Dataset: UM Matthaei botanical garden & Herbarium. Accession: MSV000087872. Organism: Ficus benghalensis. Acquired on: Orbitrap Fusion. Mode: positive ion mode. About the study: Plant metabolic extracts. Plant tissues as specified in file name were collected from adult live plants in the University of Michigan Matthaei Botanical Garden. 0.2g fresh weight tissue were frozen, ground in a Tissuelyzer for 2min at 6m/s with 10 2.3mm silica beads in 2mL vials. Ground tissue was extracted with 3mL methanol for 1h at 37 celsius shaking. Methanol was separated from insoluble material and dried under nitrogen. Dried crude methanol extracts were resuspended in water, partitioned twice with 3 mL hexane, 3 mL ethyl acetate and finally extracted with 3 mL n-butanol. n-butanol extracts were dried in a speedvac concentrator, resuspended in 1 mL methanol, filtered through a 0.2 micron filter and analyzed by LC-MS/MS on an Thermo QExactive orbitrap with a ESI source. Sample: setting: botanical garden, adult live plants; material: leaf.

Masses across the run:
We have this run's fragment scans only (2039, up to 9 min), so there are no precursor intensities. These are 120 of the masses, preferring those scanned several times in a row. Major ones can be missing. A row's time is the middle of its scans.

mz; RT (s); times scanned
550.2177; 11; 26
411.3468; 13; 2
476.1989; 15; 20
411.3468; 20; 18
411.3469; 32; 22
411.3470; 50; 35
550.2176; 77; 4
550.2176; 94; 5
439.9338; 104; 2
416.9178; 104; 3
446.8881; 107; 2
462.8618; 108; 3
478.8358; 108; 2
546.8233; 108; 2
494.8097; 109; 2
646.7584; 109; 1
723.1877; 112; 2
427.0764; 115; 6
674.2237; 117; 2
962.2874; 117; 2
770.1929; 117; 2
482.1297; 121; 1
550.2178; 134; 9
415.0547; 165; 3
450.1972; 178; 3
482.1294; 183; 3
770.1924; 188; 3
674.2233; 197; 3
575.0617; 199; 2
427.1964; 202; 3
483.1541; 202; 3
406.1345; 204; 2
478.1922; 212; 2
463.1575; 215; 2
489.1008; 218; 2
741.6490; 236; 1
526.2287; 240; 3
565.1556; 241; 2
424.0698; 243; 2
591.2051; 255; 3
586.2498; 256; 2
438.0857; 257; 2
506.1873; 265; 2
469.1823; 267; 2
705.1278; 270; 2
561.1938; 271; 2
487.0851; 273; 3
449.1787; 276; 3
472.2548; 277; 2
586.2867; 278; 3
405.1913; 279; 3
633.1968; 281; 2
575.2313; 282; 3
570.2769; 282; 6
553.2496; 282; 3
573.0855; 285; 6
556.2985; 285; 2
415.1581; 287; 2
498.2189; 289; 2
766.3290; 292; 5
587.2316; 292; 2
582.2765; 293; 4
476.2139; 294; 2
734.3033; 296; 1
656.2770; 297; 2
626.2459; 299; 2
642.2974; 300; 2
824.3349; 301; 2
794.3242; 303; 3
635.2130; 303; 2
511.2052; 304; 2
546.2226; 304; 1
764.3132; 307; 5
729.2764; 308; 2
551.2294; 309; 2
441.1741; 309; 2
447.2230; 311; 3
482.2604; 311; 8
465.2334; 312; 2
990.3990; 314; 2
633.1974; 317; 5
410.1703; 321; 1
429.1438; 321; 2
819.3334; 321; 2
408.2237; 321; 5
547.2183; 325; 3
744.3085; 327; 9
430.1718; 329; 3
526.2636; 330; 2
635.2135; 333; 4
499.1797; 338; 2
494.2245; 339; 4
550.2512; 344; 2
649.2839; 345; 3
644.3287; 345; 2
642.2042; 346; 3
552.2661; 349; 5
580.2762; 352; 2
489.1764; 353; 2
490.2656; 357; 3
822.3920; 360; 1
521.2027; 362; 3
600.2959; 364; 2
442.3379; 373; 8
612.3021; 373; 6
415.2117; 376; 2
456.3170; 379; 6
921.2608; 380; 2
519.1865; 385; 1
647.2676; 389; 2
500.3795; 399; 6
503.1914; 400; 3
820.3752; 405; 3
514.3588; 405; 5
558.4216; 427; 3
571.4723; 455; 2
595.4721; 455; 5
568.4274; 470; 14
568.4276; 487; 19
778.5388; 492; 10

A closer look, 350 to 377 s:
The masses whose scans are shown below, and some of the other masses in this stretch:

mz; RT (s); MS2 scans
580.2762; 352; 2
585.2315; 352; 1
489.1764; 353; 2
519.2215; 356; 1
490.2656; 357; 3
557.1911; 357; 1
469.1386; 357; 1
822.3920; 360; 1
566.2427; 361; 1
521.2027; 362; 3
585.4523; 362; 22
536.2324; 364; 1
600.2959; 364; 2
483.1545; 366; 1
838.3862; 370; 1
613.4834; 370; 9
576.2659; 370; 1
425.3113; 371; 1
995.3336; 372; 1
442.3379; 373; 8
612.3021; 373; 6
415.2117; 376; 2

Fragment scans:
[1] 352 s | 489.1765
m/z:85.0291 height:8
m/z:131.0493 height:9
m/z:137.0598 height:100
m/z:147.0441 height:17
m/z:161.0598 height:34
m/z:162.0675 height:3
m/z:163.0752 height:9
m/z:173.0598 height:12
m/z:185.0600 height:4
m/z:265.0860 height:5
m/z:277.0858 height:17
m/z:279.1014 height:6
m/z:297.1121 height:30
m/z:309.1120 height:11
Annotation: Level 3: related to the [M+H-H2O]+ ion of Dehydrodiconiferyl alcohol 4-O-beta-D-glucopyranoside, COc1cc(C2Oc3c(OC)cc(C=CCO)cc3C2CO)ccc1OC1OC(CO)C(O)C(O)C1O, with -CH2 (-14.0157 Da). That gives C25H29O10+. The link is tentative.
Annotated peaks:
  85.0291: C4H5O2+
  131.0493: C9H7O+
  137.0598: C8H9O2+
  147.0441: C9H7O2+
  161.0598: C10H9O2+
  173.0598: C11H9O2+
  185.0600: C12H9O2+
  265.0860: C17H13O3+
  277.0858: C18H13O3+
  279.1014: C18H15O3+
  297.1121: C18H17O4+ (C7H12O6 lost)
  309.1120: C19H17O4+ (C6H12O6 lost)

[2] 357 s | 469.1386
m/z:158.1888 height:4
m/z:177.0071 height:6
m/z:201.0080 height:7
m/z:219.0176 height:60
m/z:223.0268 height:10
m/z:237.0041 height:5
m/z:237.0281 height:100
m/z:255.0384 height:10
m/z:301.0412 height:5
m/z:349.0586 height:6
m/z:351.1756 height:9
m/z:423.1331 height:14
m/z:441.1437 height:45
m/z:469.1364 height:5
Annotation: Precursor loses CO to 441.1437, CH2O2 to 423.1331. No formula scored well. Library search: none.

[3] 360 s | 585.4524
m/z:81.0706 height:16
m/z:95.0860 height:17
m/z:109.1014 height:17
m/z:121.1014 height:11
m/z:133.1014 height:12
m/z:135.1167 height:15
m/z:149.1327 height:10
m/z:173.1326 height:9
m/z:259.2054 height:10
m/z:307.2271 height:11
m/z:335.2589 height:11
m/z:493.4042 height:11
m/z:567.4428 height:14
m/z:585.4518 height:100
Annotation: Best ion formula, uncertain: C37H61O5+.
Annotated peaks:
  81.0706: C6H9+
  95.0860: C7H11+
  109.1014: C8H13+
  121.1014: C9H13+
  133.1014: C10H13+
  135.1167: C10H15+
  149.1327: C11H17+
  173.1326: C13H17+
  259.2054: C18H27O+
  307.2271: C19H31O3+
  335.2589: C21H35O3+
  493.4042: C34H53O2+ (C3H8O3 lost)
  567.4428: C37H59O4+ (H2O lost)
  585.4518: precursor

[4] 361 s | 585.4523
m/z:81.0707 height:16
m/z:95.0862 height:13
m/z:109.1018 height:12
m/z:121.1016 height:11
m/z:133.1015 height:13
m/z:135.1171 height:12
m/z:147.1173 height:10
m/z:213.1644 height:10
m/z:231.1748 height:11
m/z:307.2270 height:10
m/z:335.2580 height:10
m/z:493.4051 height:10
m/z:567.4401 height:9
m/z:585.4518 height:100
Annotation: Best ion formula, uncertain: C37H61O5+.
Annotated peaks:
  81.0707: C6H9+
  95.0862: C7H11+
  109.1018: C8H13+
  121.1016: C9H13+
  133.1015: C10H13+
  135.1171: C10H15+
  147.1173: C11H15+
  213.1644: C16H21+
  231.1748: C16H23O+
  307.2270: C19H31O3+
  335.2580: C21H35O3+
  493.4051: C34H53O2+ (C3H8O3 lost)
  567.4401: C37H59O4+ (H2O lost)
  585.4518: precursor

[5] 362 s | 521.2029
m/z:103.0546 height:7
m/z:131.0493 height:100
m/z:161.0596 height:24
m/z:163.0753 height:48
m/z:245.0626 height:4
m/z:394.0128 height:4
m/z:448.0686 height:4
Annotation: Ion formula C26H33O11+; adduct and structure open.
Annotated peaks:
  103.0546: C8H7+
  131.0493: C9H7O+
  161.0596: C10H9O2+
  163.0753: C10H11O2+

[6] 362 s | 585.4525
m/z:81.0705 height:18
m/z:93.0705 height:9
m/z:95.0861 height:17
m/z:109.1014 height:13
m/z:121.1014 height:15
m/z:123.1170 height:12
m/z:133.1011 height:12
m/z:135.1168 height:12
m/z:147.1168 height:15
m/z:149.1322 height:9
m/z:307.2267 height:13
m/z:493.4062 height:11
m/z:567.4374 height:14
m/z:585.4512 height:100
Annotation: Best ion formula, uncertain: C37H61O5+.
Annotated peaks:
  81.0705: C6H9+
  93.0705: C7H9+
  95.0861: C7H11+
  109.1014: C8H13+
  121.1014: C9H13+
  123.1170: C9H15+
  133.1011: C10H13+
  135.1168: C10H15+
  147.1168: C11H15+
  149.1322: C11H17+
  307.2267: C19H31O3+
  493.4062: C34H53O2+ (C3H8O3 lost)
  585.4512: precursor

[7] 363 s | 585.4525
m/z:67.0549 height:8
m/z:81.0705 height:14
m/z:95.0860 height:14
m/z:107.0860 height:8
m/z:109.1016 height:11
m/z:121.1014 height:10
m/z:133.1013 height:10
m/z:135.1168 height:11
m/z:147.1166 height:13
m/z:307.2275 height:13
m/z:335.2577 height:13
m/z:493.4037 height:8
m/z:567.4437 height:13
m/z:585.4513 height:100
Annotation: Best ion formula, uncertain: C37H61O5+.
Annotated peaks:
  67.0549: C5H7+
  81.0705: C6H9+
  95.0860: C7H11+
  107.0860: C8H11+
  109.1016: C8H13+
  121.1014: C9H13+
  133.1013: C10H13+
  135.1168: C10H15+
  147.1166: C11H15+
  307.2275: C19H31O3+
  335.2577: C21H35O3+
  493.4037: C34H53O2+ (C3H8O3 lost)
  585.4513: precursor

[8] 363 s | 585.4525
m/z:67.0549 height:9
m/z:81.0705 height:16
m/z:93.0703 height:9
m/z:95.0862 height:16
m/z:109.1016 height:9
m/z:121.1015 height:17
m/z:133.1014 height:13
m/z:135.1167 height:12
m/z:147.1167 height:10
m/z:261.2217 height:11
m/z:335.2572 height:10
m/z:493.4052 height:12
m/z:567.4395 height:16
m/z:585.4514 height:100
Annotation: Best ion formula, uncertain: C37H61O5+.
Annotated peaks:
  67.0549: C5H7+
  81.0705: C6H9+
  93.0703: C7H9+
  95.0862: C7H11+
  109.1016: C8H13+
  121.1015: C9H13+
  133.1014: C10H13+
  135.1167: C10H15+
  147.1167: C11H15+
  261.2217: C18H29O+
  493.4052: C34H53O2+ (C3H8O3 lost)
  585.4514: precursor

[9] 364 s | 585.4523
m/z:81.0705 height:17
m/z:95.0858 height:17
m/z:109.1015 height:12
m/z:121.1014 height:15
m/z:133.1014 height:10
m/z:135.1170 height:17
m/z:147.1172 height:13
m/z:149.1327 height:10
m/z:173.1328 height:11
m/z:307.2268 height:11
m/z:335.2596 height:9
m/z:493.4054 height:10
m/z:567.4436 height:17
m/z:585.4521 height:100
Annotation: Best ion formula, uncertain: C37H61O5+.
Annotated peaks:
  81.0705: C6H9+
  95.0858: C7H11+
  109.1015: C8H13+
  121.1014: C9H13+
  133.1014: C10H13+
  135.1170: C10H15+
  147.1172: C11H15+
  149.1327: C11H17+
  173.1328: C13H17+
  307.2268: C19H31O3+
  493.4054: C34H53O2+ (C3H8O3 lost)
  585.4521: precursor

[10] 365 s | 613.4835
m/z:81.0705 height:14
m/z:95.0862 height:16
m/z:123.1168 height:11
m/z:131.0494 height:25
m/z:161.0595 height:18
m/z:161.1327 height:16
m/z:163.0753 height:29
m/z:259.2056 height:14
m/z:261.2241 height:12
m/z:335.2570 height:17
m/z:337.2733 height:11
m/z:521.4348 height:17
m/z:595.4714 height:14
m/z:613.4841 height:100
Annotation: Ion formula C39H65O5+; adduct and structure open.
Annotated peaks:
  81.0705: C6H9+
  95.0862: C7H11+
  123.1168: C9H15+
  131.0494: C9H7O+
  161.0595: C10H9O2+
  161.1327: C12H17+
  163.0753: C10H11O2+
  259.2056: C18H27O+
  337.2733: C21H37O3+
  521.4348: C36H57O2+ (C3H8O3 lost)
  595.4714: C39H63O4+ (H2O lost)
  613.4841: precursor

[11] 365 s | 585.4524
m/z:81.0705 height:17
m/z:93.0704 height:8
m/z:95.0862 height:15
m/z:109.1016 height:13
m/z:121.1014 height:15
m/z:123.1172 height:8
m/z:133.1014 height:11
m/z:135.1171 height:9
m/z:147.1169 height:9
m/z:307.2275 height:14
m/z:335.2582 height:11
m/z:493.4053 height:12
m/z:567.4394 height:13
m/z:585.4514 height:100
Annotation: Best ion formula, uncertain: C37H61O5+.
Annotated peaks:
  81.0705: C6H9+
  93.0704: C7H9+
  95.0862: C7H11+
  109.1016: C8H13+
  121.1014: C9H13+
  123.1172: C9H15+
  133.1014: C10H13+
  135.1171: C10H15+
  147.1169: C11H15+
  307.2275: C19H31O3+
  335.2582: C21H35O3+
  493.4053: C34H53O2+ (C3H8O3 lost)
  585.4514: precursor

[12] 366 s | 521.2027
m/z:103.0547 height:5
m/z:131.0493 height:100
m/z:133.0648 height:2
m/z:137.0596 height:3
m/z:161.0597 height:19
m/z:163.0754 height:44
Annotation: Ion formula C26H33O11+; adduct and structure open.
Annotated peaks:
  103.0547: C8H7+
  131.0493: C9H7O+
  161.0597: C10H9O2+
  163.0754: C10H11O2+

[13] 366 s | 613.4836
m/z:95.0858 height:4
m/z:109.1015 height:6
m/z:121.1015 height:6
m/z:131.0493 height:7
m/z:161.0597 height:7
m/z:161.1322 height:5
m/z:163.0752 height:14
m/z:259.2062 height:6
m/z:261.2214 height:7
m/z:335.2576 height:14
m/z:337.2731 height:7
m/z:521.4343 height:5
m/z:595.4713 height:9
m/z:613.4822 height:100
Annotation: Likely formula C39H64O5 ([M+H]+, ion C39H65O5+).
Annotated peaks:
  95.0858: C7H11+
  109.1015: C8H13+
  121.1015: C9H13+
  131.0493: C9H7O+
  161.0597: C10H9O2+
  161.1322: C12H17+
  163.0752: C10H11O2+
  259.2062: C18H27O+
  261.2214: C18H29O+
  335.2576: C21H35O3+
  595.4713: C39H63O4+ (H2O lost)
  613.4822: precursor

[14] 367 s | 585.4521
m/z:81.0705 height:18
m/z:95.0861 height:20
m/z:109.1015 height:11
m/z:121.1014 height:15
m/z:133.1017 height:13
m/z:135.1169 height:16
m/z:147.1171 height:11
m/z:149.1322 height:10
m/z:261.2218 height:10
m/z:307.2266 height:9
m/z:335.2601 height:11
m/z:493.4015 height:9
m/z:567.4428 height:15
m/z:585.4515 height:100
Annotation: Best ion formula, uncertain: C37H61O5+.
Annotated peaks:
  81.0705: C6H9+
  95.0861: C7H11+
  109.1015: C8H13+
  121.1014: C9H13+
  133.1017: C10H13+
  135.1169: C10H15+
  147.1171: C11H15+
  149.1322: C11H17+
  261.2218: C18H29O+
  307.2266: C19H31O3+
  567.4428: C37H59O4+ (H2O lost)
  585.4515: precursor

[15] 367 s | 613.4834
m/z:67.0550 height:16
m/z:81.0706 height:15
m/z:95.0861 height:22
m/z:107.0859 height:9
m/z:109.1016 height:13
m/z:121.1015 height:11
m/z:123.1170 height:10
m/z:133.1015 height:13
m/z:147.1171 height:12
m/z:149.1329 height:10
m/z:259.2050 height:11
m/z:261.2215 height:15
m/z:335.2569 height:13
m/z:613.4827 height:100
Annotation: Likely formula C39H64O5 ([M+H]+, ion C39H65O5+).
Annotated peaks:
  67.0550: C5H7+
  81.0706: C6H9+
  95.0861: C7H11+
  107.0859: C8H11+
  109.1016: C8H13+
  121.1015: C9H13+
  123.1170: C9H15+
  133.1015: C10H13+
  147.1171: C11H15+
  149.1329: C11H17+
  259.2050: C18H27O+
  261.2215: C18H29O+
  613.4827: precursor

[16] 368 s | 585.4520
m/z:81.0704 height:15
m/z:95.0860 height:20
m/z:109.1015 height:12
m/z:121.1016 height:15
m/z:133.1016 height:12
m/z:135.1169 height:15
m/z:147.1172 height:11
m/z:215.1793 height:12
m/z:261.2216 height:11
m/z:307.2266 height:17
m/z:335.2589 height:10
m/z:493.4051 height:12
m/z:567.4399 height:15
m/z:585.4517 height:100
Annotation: Ion formula C37H61O5+; adduct and structure open.
Annotated peaks:
  81.0704: C6H9+
  95.0860: C7H11+
  109.1015: C8H13+
  121.1016: C9H13+
  133.1016: C10H13+
  135.1169: C10H15+
  147.1172: C11H15+
  215.1793: C16H23+
  261.2216: C18H29O+
  307.2266: C19H31O3+
  335.2589: C21H35O3+
  493.4051: C34H53O2+ (C3H8O3 lost)
  567.4399: C37H59O4+ (H2O lost)
  585.4517: precursor

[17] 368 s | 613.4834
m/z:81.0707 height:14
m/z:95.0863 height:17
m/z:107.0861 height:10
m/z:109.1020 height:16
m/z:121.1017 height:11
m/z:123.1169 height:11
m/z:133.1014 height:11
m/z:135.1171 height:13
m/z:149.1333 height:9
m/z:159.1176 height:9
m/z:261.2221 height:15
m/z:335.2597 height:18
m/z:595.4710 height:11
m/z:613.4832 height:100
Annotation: Ion formula C39H65O5+; adduct and structure open.
Annotated peaks:
  81.0707: C6H9+
  95.0863: C7H11+
  107.0861: C8H11+
  109.1020: C8H13+
  121.1017: C9H13+
  123.1169: C9H15+
  133.1014: C10H13+
  135.1171: C10H15+
  149.1333: C11H17+
  159.1176: C12H15+
  261.2221: C18H29O+
  613.4832: precursor

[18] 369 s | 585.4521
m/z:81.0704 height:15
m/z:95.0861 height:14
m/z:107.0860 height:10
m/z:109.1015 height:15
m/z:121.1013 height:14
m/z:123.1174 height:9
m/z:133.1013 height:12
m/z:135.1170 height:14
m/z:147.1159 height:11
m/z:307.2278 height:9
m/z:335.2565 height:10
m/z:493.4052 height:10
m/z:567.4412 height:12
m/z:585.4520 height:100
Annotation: Ion formula C37H61O5+; adduct and structure open.
Annotated peaks:
  81.0704: C6H9+
  95.0861: C7H11+
  107.0860: C8H11+
  109.1015: C8H13+
  121.1013: C9H13+
  123.1174: C9H15+
  133.1013: C10H13+
  135.1170: C10H15+
  307.2278: C19H31O3+
  493.4052: C34H53O2+ (C3H8O3 lost)
  567.4412: C37H59O4+ (H2O lost)
  585.4520: precursor

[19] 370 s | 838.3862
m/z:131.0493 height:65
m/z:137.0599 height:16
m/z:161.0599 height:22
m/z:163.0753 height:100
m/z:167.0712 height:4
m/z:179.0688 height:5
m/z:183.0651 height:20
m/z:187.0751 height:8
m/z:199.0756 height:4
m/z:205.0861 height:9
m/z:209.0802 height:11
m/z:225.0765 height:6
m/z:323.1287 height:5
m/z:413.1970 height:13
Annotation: Best ion formula, uncertain: C41H60NO17+.
Annotated peaks:
  131.0493: C9H7O+
  137.0599: C8H9O2+
  161.0599: C10H9O2+
  163.0753: C10H11O2+
  183.0651: C9H11O4+
  187.0751: C12H11O2+
  205.0861: C12H13O3+
  209.0802: C11H13O4+
  225.0765: C11H13O5+
  323.1287: C20H19O4+
  413.1970: C24H29O6+

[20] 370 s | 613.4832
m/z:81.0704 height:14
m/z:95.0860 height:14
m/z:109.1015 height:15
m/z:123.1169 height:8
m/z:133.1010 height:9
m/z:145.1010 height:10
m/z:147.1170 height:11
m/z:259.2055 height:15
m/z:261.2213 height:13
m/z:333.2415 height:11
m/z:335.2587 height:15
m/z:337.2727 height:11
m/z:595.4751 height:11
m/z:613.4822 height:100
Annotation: Likely formula C39H64O5 ([M+H]+, ion C39H65O5+). Class: Glycerolipids.
Annotated peaks:
  81.0704: C6H9+
  95.0860: C7H11+
  109.1015: C8H13+
  123.1169: C9H15+
  133.1010: C10H13+
  145.1010: C11H13+
  147.1170: C11H15+
  259.2055: C18H27O+
  261.2213: C18H29O+
  335.2587: C21H35O3+
  613.4822: precursor

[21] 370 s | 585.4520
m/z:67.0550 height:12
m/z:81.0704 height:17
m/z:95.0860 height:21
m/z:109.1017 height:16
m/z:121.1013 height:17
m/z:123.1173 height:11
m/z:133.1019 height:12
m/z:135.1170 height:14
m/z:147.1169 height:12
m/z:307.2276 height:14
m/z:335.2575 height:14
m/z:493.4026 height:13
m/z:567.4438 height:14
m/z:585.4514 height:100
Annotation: Ion formula C37H61O5+; adduct and structure open.
Annotated peaks:
  67.0550: C5H7+
  81.0704: C6H9+
  95.0860: C7H11+
  109.1017: C8H13+
  121.1013: C9H13+
  123.1173: C9H15+
  133.1019: C10H13+
  135.1170: C10H15+
  147.1169: C11H15+
  307.2276: C19H31O3+
  335.2575: C21H35O3+
  585.4514: precursor

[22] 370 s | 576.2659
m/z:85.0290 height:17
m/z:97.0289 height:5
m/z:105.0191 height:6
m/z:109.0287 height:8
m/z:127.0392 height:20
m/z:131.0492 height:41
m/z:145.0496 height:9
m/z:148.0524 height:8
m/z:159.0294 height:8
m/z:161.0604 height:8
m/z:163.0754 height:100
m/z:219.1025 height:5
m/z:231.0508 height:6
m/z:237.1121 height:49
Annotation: Likely formula C26H38O13 ([M+NH4]+, ion C26H42NO13+).
Annotated peaks:
  85.0290: C4H5O2+
  97.0289: C5H5O2+
  105.0191: C3H5O4+
  109.0287: C6H5O2+
  127.0392: C6H7O3+
  131.0492: C9H7O+
  145.0496: C6H9O4+
  159.0294: C6H7O5+
  161.0604: C10H9O2+
  163.0754: C10H11O2+
  219.1025: C13H15O3+
  231.0508: C9H11O7+
  237.1121: C13H17O4+

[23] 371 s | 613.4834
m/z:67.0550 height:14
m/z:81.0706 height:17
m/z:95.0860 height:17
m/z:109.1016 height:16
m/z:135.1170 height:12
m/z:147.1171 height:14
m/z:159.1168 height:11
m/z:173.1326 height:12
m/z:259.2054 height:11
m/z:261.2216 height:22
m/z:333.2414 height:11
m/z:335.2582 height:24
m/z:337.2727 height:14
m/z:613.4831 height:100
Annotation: Ion formula C39H65O5+; adduct and structure open.
Annotated peaks:
  67.0550: C5H7+
  81.0706: C6H9+
  95.0860: C7H11+
  109.1016: C8H13+
  135.1170: C10H15+
  147.1171: C11H15+
  159.1168: C12H15+
  173.1326: C13H17+
  259.2054: C18H27O+
  261.2216: C18H29O+
  335.2582: C21H35O3+
  613.4831: precursor

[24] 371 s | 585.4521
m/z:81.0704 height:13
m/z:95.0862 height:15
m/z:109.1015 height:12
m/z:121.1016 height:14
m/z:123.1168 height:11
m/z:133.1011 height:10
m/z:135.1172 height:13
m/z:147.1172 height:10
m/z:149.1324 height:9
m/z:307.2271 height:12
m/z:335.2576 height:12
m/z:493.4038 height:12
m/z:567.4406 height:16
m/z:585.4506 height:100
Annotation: Best ion formula, uncertain: C37H61O5+.
Annotated peaks:
  81.0704: C6H9+
  95.0862: C7H11+
  109.1015: C8H13+
  121.1016: C9H13+
  123.1168: C9H15+
  133.1011: C10H13+
  135.1172: C10H15+
  147.1172: C11H15+
  149.1324: C11H17+
  307.2271: C19H31O3+
  335.2576: C21H35O3+
  493.4038: C34H53O2+ (C3H8O3 lost)
  567.4406: C37H59O4+ (H2O lost)
  585.4506: precursor

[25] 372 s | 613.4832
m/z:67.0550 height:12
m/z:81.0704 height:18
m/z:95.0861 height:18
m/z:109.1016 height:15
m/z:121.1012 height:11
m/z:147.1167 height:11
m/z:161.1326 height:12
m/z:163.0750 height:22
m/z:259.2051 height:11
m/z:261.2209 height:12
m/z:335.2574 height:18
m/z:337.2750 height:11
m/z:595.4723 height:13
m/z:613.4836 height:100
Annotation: Likely formula C39H64O5 ([M+H]+, ion C39H65O5+).
Annotated peaks:
  67.0550: C5H7+
  81.0704: C6H9+
  95.0861: C7H11+
  109.1016: C8H13+
  121.1012: C9H13+
  147.1167: C11H15+
  161.1326: C12H17+
  163.0750: C10H11O2+
  259.2051: C18H27O+
  261.2209: C18H29O+
  337.2750: C21H37O3+
  595.4723: C39H63O4+ (H2O lost)
  613.4836: precursor

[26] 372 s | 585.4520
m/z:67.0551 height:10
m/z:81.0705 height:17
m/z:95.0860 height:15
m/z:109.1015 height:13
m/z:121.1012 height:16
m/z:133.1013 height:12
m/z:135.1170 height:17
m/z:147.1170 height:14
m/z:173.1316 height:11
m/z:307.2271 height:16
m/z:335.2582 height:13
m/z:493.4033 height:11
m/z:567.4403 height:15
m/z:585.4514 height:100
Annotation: Best ion formula, uncertain: C37H61O5+.
Annotated peaks:
  67.0551: C5H7+
  81.0705: C6H9+
  95.0860: C7H11+
  109.1015: C8H13+
  121.1012: C9H13+
  133.1013: C10H13+
  135.1170: C10H15+
  147.1170: C11H15+
  307.2271: C19H31O3+
  335.2582: C21H35O3+
  493.4033: C34H53O2+ (C3H8O3 lost)
  567.4403: C37H59O4+ (H2O lost)
  585.4514: precursor

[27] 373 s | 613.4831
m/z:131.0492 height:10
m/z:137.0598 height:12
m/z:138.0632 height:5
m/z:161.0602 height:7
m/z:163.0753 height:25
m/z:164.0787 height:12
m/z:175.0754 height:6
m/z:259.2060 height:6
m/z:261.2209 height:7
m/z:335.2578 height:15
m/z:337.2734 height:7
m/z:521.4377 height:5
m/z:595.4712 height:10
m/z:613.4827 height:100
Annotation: Ion formula C39H65O5+; adduct and structure open. Class: Glycerolipids.
Annotated peaks:
  131.0492: C9H7O+
  137.0598: C8H9O2+
  161.0602: C10H9O2+
  163.0753: C10H11O2+
  175.0754: C11H11O2+
  259.2060: C18H27O+
  261.2209: C18H29O+
  335.2578: C21H35O3+
  337.2734: C21H37O3+
  595.4712: C39H63O4+ (H2O lost)
  613.4827: precursor

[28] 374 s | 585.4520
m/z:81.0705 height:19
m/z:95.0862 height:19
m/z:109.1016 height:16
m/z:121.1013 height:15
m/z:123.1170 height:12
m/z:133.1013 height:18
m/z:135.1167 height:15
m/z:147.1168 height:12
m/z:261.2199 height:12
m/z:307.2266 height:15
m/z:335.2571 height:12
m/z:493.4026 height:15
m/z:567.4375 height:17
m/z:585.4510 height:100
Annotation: Best ion formula, uncertain: C37H61O5+.
Annotated peaks:
  81.0705: C6H9+
  95.0862: C7H11+
  109.1016: C8H13+
  121.1013: C9H13+
  123.1170: C9H15+
  133.1013: C10H13+
  135.1167: C10H15+
  147.1168: C11H15+
  307.2266: C19H31O3+
  585.4510: precursor

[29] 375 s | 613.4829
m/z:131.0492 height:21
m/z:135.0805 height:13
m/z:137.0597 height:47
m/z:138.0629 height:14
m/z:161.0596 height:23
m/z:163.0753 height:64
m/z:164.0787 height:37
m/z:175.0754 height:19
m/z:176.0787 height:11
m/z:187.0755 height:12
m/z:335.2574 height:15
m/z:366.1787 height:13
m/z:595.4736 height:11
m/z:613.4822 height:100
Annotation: Likely formula C39H64O5 ([M+H]+, ion C39H65O5+). Class: Glycerolipids.
Annotated peaks:
  131.0492: C9H7O+
  135.0805: C9H11O+
  137.0597: C8H9O2+
  161.0596: C10H9O2+
  163.0753: C10H11O2+
  175.0754: C11H11O2+
  187.0755: C12H11O2+
  595.4736: C39H63O4+ (H2O lost)
  613.4822: precursor

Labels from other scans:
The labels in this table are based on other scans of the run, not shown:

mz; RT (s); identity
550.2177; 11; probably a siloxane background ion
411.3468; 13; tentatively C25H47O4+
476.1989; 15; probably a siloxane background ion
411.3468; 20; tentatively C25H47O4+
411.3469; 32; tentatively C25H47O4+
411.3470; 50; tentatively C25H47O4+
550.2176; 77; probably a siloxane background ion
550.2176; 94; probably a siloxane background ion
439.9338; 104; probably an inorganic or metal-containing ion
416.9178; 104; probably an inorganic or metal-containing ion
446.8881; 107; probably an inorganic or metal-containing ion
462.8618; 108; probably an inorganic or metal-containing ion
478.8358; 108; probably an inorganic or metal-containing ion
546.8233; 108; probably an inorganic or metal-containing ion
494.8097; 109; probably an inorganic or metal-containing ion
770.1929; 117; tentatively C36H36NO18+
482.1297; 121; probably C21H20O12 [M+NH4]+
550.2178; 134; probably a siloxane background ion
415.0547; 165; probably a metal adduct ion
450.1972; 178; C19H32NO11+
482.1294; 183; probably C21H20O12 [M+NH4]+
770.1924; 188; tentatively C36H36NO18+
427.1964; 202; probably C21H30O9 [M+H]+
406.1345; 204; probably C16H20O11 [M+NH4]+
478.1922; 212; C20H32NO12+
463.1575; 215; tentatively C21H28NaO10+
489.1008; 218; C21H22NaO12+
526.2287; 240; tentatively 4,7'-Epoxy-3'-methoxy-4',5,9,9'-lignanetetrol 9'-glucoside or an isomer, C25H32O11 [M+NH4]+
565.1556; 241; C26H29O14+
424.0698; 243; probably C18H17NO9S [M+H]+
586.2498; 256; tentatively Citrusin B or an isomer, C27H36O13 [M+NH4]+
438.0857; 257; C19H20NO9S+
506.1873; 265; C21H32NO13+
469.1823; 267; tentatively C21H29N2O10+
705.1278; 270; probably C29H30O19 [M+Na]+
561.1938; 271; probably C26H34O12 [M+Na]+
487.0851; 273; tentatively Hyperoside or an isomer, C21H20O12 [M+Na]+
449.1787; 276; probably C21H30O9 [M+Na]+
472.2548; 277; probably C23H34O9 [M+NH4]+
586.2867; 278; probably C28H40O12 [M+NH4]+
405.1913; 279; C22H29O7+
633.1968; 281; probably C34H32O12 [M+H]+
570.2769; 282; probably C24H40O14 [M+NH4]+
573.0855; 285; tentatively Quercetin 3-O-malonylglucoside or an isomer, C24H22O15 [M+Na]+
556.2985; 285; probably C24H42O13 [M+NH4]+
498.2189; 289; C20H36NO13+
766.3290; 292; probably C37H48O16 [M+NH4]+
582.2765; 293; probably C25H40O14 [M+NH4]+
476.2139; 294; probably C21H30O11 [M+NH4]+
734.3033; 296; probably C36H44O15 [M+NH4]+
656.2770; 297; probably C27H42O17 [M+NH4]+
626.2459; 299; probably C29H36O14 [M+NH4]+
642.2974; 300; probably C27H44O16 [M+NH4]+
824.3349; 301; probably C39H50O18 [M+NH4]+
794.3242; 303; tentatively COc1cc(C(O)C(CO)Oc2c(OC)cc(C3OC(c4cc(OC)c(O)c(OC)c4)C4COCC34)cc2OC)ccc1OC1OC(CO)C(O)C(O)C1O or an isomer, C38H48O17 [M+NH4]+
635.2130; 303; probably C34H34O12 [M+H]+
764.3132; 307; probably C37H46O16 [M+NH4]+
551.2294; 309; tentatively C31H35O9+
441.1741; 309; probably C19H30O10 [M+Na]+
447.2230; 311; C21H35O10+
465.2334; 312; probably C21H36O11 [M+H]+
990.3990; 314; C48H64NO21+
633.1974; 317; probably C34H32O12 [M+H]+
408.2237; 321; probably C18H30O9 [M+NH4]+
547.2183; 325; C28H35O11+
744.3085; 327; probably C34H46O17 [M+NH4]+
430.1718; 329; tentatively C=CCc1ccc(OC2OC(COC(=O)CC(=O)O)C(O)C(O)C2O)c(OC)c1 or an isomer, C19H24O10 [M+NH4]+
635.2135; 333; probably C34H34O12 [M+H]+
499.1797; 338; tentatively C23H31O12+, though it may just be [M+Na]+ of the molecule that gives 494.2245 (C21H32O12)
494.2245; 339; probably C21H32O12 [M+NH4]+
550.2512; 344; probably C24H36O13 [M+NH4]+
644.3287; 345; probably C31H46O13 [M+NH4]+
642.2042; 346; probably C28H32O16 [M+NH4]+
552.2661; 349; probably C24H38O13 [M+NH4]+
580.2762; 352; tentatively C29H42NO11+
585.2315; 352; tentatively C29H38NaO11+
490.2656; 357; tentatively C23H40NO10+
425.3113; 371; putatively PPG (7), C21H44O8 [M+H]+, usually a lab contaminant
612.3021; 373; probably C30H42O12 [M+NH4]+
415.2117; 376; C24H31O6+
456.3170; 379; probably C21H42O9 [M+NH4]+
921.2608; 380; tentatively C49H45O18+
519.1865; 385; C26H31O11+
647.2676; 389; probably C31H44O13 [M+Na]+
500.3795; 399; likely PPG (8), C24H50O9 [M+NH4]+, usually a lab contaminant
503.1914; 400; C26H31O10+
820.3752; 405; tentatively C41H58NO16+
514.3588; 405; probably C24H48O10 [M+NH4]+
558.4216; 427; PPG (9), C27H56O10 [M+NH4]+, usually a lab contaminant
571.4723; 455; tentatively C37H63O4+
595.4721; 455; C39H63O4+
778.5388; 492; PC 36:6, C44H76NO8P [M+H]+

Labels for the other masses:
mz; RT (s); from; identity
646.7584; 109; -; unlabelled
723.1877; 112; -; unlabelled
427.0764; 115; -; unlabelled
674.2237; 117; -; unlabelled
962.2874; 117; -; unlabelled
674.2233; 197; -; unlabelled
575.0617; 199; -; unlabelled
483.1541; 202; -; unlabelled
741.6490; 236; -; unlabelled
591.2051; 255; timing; probably [M+Na]+ of the molecule that gives 586.2498 (tentatively Citrusin B or an isomer)
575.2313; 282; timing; probably [M+Na]+ of the molecule that gives 570.2769 (C24H40O14)
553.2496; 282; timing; probably [M+H]+ of the molecule that gives 570.2769 (C24H40O14)
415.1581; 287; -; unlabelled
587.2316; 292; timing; probably [M+Na]+ of the molecule that gives 582.2765 (C25H40O14)
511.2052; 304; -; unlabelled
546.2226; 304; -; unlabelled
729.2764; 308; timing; probably [M+H-H2O]+ of the molecule that gives 764.3132 (C37H46O16)
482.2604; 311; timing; probably [M+NH4]+ of the molecule that gives 465.2334 (C21H36O11)
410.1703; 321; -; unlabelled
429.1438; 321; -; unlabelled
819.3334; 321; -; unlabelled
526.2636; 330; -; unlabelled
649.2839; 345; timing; probably [M+Na]+ of the molecule that gives 644.3287 (C31H46O13)
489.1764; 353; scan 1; C25H29O10+
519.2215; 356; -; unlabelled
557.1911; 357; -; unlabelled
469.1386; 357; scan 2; unlabelled
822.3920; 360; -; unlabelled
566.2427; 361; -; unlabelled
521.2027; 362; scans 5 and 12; C26H33O11+
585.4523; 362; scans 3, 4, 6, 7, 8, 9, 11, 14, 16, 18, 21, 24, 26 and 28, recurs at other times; tentatively C37H61O5+ (perhaps background, or a peak's tail)
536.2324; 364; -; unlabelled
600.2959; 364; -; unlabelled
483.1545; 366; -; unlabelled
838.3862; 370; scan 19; tentatively C41H60NO17+
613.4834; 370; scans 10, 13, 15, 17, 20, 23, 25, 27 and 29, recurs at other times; probably C39H64O5 [M+H]+ (perhaps background, or a peak's tail)
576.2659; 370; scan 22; probably C26H38O13 [M+NH4]+
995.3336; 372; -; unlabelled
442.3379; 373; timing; probably [M+NH4]+ of the molecule that gives 425.3113 (putatively PPG (7)), usually a lab contaminant
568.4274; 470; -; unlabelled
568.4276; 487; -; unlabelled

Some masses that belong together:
- At 256 s, 2 masses probably come from one molecule, tentatively Citrusin B or an isomer (C27H36O13): 586.2498 [M+NH4]+ and 591.2051 [M+Na]+.
- At 282 s, 3 masses probably come from one molecule, C24H40O14: 570.2769 [M+NH4]+, 553.2496 [M+H]+ and 575.2313 [M+Na]+.
- At 293 s, 2 masses probably come from one molecule, C25H40O14: 582.2765 [M+NH4]+ and 587.2316 [M+Na]+.
- At 307 s, 2 masses probably come from one molecule, C37H46O16: 764.3132 [M+NH4]+ and 729.2764 [M+H-H2O]+.
- At 312 s, 2 masses probably come from one molecule, C21H36O11: 465.2334 [M+H]+ and 482.2604 [M+NH4]+.
- At 345 s, 2 masses probably come from one molecule, C31H46O13: 644.3287 [M+NH4]+ and 649.2839 [M+Na]+.
- At 371 s, 2 masses probably come from one molecule, putatively PPG (7) (C21H44O8), usually a lab contaminant: 425.3113 [M+H]+ and 442.3379 [M+NH4]+.